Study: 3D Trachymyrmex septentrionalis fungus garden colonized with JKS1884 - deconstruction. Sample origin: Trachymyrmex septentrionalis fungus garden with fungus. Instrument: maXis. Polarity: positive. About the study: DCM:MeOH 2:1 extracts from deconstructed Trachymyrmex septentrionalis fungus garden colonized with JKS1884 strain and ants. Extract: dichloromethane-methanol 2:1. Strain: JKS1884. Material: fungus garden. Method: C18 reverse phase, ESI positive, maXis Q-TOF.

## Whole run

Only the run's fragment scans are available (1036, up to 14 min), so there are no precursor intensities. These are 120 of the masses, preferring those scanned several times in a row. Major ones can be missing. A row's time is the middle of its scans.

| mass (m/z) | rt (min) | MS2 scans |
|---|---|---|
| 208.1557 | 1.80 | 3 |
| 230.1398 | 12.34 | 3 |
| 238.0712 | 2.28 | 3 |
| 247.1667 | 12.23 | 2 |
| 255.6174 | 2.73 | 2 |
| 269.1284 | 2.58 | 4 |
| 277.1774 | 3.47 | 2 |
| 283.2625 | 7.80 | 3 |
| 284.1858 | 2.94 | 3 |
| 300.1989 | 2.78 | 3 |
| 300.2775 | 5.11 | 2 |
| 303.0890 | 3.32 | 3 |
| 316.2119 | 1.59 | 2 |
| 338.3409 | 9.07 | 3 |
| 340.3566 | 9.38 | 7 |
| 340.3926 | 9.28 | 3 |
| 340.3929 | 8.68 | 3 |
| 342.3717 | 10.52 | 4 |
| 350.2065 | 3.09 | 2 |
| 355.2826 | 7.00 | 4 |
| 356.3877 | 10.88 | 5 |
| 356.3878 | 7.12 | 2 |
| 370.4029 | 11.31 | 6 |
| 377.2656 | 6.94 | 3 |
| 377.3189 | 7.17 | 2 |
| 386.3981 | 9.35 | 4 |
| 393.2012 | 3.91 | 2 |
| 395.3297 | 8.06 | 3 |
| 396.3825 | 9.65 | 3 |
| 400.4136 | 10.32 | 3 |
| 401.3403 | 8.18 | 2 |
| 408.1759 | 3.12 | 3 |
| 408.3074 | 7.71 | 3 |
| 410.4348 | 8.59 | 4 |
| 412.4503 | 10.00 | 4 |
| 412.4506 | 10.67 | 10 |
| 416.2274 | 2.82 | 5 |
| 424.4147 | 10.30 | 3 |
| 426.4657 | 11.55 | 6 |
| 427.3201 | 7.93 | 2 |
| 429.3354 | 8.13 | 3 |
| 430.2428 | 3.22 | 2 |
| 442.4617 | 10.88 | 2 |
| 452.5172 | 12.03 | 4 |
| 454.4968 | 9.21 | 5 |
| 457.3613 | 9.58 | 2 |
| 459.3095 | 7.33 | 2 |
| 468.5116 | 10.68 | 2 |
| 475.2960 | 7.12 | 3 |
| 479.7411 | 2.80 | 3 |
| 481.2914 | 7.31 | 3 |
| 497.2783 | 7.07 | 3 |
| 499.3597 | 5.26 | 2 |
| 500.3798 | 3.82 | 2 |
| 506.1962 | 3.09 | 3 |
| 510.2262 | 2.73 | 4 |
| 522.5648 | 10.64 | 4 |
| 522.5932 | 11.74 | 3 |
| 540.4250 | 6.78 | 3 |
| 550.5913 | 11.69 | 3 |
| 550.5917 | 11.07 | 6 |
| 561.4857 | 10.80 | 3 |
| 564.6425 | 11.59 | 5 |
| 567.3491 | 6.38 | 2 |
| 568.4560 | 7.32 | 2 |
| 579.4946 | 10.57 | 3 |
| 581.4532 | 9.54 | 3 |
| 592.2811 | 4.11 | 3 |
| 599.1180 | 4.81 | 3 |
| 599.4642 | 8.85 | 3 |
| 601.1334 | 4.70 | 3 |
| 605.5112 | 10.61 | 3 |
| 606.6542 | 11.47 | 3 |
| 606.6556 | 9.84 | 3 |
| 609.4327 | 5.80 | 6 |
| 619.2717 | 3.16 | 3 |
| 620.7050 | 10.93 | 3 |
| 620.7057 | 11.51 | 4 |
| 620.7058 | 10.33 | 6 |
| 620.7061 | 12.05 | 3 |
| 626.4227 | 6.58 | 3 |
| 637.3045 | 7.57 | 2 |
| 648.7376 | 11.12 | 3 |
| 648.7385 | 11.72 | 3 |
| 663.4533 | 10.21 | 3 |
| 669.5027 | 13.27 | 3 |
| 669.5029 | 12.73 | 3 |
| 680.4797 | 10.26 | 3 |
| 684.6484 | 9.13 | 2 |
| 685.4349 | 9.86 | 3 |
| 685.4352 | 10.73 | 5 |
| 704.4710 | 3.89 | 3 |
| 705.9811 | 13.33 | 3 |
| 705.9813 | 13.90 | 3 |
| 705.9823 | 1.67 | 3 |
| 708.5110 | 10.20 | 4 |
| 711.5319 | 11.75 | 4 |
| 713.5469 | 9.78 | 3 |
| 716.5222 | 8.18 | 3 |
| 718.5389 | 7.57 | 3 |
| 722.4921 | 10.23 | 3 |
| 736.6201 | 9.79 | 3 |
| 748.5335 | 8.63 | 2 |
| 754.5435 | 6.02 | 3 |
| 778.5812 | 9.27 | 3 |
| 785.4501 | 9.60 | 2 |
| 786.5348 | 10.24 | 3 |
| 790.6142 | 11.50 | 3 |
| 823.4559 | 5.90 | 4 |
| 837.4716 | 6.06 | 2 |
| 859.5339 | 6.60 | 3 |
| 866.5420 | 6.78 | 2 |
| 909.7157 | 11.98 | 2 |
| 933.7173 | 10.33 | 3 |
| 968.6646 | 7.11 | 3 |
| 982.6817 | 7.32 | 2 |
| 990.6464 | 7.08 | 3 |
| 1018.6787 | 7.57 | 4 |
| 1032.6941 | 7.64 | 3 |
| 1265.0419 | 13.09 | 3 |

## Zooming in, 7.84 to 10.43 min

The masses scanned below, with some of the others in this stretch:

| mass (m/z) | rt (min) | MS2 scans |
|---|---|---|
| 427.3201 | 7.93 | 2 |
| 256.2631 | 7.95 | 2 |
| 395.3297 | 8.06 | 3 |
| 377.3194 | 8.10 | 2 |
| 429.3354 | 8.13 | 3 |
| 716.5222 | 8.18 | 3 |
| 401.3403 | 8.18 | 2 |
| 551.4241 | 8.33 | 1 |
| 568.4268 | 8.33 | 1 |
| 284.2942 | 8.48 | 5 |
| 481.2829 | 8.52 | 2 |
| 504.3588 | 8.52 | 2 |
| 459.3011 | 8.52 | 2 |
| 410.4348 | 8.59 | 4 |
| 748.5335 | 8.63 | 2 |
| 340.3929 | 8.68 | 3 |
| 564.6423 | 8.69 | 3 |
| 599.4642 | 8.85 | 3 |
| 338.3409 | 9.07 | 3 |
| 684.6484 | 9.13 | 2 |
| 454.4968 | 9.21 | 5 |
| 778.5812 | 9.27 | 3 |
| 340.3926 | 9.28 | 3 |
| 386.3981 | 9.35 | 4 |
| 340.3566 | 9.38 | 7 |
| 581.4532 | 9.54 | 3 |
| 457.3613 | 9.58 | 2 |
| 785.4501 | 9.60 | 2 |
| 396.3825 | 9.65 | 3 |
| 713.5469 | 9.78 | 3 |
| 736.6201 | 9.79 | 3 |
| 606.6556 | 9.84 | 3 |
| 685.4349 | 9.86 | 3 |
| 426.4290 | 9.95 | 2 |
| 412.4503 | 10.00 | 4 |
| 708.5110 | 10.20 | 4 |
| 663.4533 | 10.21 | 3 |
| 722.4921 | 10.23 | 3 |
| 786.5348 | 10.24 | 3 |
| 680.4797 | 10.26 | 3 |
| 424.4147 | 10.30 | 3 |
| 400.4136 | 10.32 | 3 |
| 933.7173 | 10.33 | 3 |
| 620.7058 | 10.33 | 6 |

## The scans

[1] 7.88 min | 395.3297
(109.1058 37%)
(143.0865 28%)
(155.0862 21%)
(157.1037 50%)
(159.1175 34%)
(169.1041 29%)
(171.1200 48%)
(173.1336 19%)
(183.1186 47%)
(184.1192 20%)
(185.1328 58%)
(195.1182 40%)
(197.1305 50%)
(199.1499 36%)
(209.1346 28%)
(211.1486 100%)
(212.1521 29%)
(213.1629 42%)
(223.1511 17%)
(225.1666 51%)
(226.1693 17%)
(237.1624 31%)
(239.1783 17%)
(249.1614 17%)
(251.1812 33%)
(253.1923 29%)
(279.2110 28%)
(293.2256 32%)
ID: Composition C28H43O+; not identified further. This scan alone may not settle the call.

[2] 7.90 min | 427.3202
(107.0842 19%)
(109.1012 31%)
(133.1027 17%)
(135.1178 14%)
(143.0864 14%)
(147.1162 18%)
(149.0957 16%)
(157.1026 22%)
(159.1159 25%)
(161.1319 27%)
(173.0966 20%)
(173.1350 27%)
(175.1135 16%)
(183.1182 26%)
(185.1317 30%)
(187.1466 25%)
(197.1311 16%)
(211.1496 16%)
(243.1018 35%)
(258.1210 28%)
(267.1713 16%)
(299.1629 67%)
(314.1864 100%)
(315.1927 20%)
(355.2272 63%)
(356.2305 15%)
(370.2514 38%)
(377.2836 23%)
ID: Tentative composition C28H43O3+.

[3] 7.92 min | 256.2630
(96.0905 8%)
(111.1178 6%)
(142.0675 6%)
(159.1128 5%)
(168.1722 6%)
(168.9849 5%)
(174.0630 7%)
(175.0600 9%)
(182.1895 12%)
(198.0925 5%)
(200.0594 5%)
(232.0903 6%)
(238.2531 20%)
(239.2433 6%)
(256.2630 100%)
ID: C16H34NO+; most likely C16H33NO as [M+H]+. No structure assigned.

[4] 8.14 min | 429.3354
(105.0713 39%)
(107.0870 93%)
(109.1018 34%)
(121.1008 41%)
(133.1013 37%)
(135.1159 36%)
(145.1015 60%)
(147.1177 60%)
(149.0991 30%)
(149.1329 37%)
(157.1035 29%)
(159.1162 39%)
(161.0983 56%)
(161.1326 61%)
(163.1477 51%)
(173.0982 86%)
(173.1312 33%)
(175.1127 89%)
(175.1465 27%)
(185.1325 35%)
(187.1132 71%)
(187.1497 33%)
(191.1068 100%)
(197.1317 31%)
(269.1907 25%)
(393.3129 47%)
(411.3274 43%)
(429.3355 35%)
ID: C28H45O3+; most likely C28H44O3 as [M+H]+. No structure assigned. Class: Steroids and steroid derivatives.
Candidates for C28H44O3 [M+H]+, with the chance of each:
  Ergosterol peroxide, CC(C)C(C)C=CC(C)C1CCC2C1(C)CCC1C23C=CC2(CC(O)CCC12C)OO3 (30%)
  CC(C)CC=CC(C)C1CCC2C1(C)CCC1C23C=CC2(CC(C)(O)CCC12C)OO3 (9%)
  CC(C)C(C)C=CC(C)C1CCC2(C)C1CCC1C3(C)CCC(O)CC34C=CC12OO4 (4%)
  none of these (57%)
Assigned peaks:
  109.1018: C8H13+
  121.1008: C9H13+
  133.1013: C10H13+
  145.1015: C11H13+
  147.1177: C11H15+
  149.1329: C11H17+
  159.1162: C12H15+
  161.1326: C12H17+
  163.1477: C12H19+
  175.1127: C12H15O+
  185.1325: C14H17+
  187.1132: C13H15O+
  191.1068: C12H15O2+
  197.1317: C15H17+
  269.1907: C19H25O+
  411.3274: C28H43O2+ loss of H2O
  429.3355: C28H45O3+ precursor

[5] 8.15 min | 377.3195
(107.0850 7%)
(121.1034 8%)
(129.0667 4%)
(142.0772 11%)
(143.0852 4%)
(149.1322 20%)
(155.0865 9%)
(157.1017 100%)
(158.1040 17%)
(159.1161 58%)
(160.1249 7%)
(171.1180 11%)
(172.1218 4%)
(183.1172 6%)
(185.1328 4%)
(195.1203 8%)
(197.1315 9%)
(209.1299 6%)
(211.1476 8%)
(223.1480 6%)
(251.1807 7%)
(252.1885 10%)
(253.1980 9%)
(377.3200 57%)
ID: Tentative composition C28H41+.
Assigned peaks:
  107.0850: C8H11+
  142.0772: C11H10+•
  143.0852: C11H11+
  149.1322: C11H17+
  155.0865: C12H11+
  157.1017: C12H13+
  171.1180: C13H15+
  183.1172: C14H15+
  185.1328: C14H17+
  211.1476: C16H19+
  223.1480: C17H19+
  251.1807: C19H23+
  377.3200: C28H41+ precursor

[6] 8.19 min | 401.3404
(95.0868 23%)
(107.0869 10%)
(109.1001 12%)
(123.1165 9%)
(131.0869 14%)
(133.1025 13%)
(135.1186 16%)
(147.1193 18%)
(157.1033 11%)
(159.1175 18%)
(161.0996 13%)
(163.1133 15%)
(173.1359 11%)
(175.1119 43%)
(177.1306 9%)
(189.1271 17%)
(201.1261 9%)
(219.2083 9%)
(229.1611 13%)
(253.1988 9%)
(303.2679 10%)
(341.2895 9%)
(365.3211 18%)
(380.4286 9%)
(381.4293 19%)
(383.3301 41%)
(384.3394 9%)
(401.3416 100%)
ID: Composition C27H45O2+; not identified further.

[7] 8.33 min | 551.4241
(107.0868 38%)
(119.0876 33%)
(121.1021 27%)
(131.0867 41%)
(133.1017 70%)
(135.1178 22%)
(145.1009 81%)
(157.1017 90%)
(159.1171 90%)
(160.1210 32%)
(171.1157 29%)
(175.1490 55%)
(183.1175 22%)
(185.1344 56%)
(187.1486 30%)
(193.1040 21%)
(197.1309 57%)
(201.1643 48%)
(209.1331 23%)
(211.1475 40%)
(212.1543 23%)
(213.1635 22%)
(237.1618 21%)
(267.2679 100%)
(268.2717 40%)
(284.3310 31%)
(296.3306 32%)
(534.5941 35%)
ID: Composition C40H55O+; not identified further. Class: Prenol lipids.
Assigned peaks:
  121.1021: C9H13+
  131.0867: C10H11+
  133.1017: C10H13+
  135.1178: C10H15+
  145.1009: C11H13+
  157.1017: C12H13+
  159.1171: C12H15+
  175.1490: C13H19+
  183.1175: C14H15+
  187.1486: C14H19+
  201.1643: C15H21+
  209.1331: C16H17+
  211.1475: C16H19+
  213.1635: C16H21+
  267.2679: C18H35O+

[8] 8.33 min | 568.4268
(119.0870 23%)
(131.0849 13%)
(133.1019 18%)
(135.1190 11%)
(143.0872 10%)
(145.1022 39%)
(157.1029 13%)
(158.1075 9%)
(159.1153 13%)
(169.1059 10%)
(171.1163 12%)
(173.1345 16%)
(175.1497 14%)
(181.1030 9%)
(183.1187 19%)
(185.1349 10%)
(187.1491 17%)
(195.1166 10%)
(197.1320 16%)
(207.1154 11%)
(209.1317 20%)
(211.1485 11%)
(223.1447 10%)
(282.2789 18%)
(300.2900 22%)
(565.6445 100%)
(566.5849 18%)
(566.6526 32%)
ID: By mass alone: 171.1163 C13H15+, 145.1022 C11H13+, 133.1019 C10H13+, 131.0849 C10H11+.

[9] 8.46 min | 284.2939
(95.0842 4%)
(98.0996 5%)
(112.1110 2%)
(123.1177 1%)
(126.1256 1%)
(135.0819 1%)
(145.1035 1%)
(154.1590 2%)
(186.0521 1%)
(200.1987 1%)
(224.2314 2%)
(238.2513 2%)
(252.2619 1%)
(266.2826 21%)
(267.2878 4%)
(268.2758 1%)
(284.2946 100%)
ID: Composition C18H38NO+; not identified further. This scan alone may not settle the call.

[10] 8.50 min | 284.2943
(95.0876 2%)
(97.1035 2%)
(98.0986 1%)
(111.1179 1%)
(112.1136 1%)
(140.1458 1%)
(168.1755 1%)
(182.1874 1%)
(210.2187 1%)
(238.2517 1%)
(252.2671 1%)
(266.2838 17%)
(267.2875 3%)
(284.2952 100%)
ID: Tentative composition C18H38NO+. This scan alone may not settle the call.
Assigned peaks:
  111.1179: C8H15+
  168.1755: C11H22N+
  266.2838: C18H36N+ loss of H2O
  284.2952: C18H38NO+ precursor

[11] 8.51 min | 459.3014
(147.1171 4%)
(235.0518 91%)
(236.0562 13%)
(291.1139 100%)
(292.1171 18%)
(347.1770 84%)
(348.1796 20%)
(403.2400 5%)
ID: C28H44O3P+; most likely C28H43O3P as [M+H]+. No structure assigned. Class: Benzene and substituted derivatives.
Candidates for C28H43O3P [M+H]+, with the chance of each:
  bis(2,4-ditert-butylphenyl) hydrogen phosphite, CC(C)(C)c1ccc(OP(O)Oc2ccc(C(C)(C)C)cc2C(C)(C)C)c(C(C)(C)C)c1 (49%)
  bis(3,5-ditert-butylphenyl) hydrogen phosphite, CC(C)(C)c1cc(OP(O)Oc2cc(C(C)(C)C)cc(C(C)(C)C)c2)cc(C(C)(C)C)c1 (3%)
  bis(3,4-ditert-butylphenyl) hydrogen phosphite, CC(C)(C)c1ccc(OP(O)Oc2ccc(C(C)(C)C)c(C(C)(C)C)c2)cc1C(C)(C)C (3%)
  none of these (45%)
Assigned peaks:
  147.1171: C11H15+
  235.0518: C12H12O3P+
  291.1139: C16H20O3P+
  347.1770: C20H28O3P+
  403.2400: C24H36O3P+ loss of C4H8

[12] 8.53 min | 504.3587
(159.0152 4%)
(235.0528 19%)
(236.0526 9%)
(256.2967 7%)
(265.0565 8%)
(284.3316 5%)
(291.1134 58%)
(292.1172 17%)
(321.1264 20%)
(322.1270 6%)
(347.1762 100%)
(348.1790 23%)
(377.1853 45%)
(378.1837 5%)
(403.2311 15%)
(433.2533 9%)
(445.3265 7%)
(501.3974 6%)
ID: [M+NH4]+ of C30H47O3P; best candidate, uncertain: bis(2,4-ditert-butylphenyl) ethyl phosphite, CCOP(Oc1ccc(C(C)(C)C)cc1C(C)(C)C)Oc1ccc(C(C)(C)C)cc1C(C)(C)C. This scan alone may not settle the call.
Candidates for C30H47O3P [M+NH4]+, with the chance of each:
  bis(2,4-ditert-butylphenyl) ethyl phosphite, CCOP(Oc1ccc(C(C)(C)C)cc1C(C)(C)C)Oc1ccc(C(C)(C)C)cc1C(C)(C)C (58%)
  none of these (42%)
Assigned peaks:
  235.0528: C12H12O3P+
  284.3316: C19H42N+
  291.1134: C16H20O3P+
  347.1762: C20H28O3P+

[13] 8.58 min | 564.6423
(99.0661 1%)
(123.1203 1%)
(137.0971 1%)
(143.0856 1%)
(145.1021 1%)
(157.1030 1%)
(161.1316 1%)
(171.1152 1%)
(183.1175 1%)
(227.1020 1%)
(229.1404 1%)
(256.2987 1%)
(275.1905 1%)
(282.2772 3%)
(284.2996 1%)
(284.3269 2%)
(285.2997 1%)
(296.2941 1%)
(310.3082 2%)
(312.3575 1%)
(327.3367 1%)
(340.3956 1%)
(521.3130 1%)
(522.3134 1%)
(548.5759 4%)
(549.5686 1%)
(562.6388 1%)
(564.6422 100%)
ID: Tentative composition C39H82N+.

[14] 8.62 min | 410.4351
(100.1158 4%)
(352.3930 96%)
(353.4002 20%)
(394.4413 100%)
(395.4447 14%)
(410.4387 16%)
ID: Tentative composition C27H56NO+.

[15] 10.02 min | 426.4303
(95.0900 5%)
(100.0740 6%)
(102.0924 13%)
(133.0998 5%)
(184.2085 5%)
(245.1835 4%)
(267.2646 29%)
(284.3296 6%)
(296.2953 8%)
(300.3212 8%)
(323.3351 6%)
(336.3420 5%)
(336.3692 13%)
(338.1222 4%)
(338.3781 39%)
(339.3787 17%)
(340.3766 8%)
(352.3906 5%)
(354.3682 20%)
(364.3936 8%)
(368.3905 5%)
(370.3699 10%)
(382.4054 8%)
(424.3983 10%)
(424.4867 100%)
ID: Tentative composition C27H56NO2+. Some main peaks are unassigned, so the spectrum may be mixed.

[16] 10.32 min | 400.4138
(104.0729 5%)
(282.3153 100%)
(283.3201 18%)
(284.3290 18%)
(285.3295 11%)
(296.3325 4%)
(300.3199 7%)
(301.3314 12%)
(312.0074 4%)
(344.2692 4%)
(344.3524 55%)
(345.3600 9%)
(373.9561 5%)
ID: Precursor loses C4H8 to 344.3524. Ranked ion formulas (unconfirmed): C25H54NO2+, score 0.46.

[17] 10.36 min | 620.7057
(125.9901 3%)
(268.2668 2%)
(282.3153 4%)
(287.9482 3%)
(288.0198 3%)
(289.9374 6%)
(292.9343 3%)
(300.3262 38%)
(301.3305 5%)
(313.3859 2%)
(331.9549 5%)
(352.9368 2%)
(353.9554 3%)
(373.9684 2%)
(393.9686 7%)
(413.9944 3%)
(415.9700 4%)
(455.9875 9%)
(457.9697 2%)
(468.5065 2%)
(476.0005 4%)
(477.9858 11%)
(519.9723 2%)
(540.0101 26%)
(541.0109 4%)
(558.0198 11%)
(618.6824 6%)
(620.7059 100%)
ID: Reads as inorganic or metal-containing ion. This scan alone may not settle the call.

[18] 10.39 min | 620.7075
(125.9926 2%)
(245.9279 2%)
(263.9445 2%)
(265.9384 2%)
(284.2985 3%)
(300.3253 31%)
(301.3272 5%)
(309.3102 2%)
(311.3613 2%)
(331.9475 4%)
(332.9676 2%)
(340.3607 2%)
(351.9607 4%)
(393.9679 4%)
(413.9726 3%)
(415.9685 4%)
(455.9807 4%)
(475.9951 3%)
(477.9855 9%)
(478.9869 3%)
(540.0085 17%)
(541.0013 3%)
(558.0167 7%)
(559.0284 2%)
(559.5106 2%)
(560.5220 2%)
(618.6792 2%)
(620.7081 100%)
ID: Reads as inorganic or metal-containing ion. This scan alone may not settle the call.

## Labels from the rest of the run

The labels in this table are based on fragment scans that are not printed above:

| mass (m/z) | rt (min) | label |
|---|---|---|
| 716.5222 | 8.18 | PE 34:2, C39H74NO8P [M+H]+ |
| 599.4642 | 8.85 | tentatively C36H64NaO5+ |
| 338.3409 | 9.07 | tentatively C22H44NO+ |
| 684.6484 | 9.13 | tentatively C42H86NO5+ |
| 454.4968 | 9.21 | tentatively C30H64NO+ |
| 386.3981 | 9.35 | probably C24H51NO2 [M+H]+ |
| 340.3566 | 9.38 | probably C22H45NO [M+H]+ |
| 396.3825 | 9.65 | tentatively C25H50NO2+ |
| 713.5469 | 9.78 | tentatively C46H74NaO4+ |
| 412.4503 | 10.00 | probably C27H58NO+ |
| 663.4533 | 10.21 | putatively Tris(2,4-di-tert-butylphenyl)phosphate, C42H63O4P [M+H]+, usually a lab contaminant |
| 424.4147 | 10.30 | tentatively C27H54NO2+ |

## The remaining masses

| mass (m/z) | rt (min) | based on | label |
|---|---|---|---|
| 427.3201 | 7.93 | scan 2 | tentatively C28H43O3+ |
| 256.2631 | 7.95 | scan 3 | probably C16H33NO [M+H]+ |
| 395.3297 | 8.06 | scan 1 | probably C28H43O+ |
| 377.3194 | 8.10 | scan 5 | tentatively C28H41+ |
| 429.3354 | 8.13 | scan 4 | probably C28H44O3 [M+H]+ |
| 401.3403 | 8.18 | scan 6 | probably C27H45O2+ |
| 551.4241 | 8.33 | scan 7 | C40H55O+ |
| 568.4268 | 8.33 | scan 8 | unassigned |
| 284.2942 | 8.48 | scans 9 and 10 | probably C18H38NO+ |
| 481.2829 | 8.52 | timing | probably [M+Na]+ of the molecule that gives 459.3011 (C28H43O3P) |
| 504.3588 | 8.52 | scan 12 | tentatively bis(2,4-ditert-butylphenyl) ethyl phosphite, C30H47O3P [M+NH4]+, usually a lab contaminant |
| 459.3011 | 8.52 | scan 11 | probably C28H43O3P [M+H]+ |
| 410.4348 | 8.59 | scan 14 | tentatively C27H56NO+ |
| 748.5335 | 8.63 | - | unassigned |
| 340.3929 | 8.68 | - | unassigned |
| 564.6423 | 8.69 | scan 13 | tentatively C39H82N+ |
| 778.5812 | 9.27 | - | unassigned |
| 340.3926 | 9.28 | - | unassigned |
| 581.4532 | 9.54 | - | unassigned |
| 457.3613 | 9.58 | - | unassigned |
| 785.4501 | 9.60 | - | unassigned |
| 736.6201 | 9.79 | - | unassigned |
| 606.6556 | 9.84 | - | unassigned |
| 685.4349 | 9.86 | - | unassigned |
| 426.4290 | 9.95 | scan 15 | tentatively C27H56NO2+ (the spectrum may be mixed) |
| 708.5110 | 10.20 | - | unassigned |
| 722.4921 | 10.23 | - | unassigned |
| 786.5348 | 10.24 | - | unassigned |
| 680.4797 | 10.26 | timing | probably [M+NH4]+ of the molecule that gives 663.4533 (putatively Tris(2,4-di-tert-butylphenyl)phosphate), usually a lab contaminant |
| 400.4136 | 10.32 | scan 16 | unassigned |
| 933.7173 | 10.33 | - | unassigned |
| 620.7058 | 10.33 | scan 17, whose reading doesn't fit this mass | unassigned |

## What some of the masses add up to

- At 8.52 min, 2 masses probably come from one molecule, C28H43O3P: 459.3011 [M+H]+ and 481.2829 [M+Na]+.
- At 10.21 min, 2 masses probably come from one molecule, putatively Tris(2,4-di-tert-butylphenyl)phosphate (C42H63O4P), usually a lab contaminant: 663.4533 [M+H]+ and 680.4797 [M+NH4]+.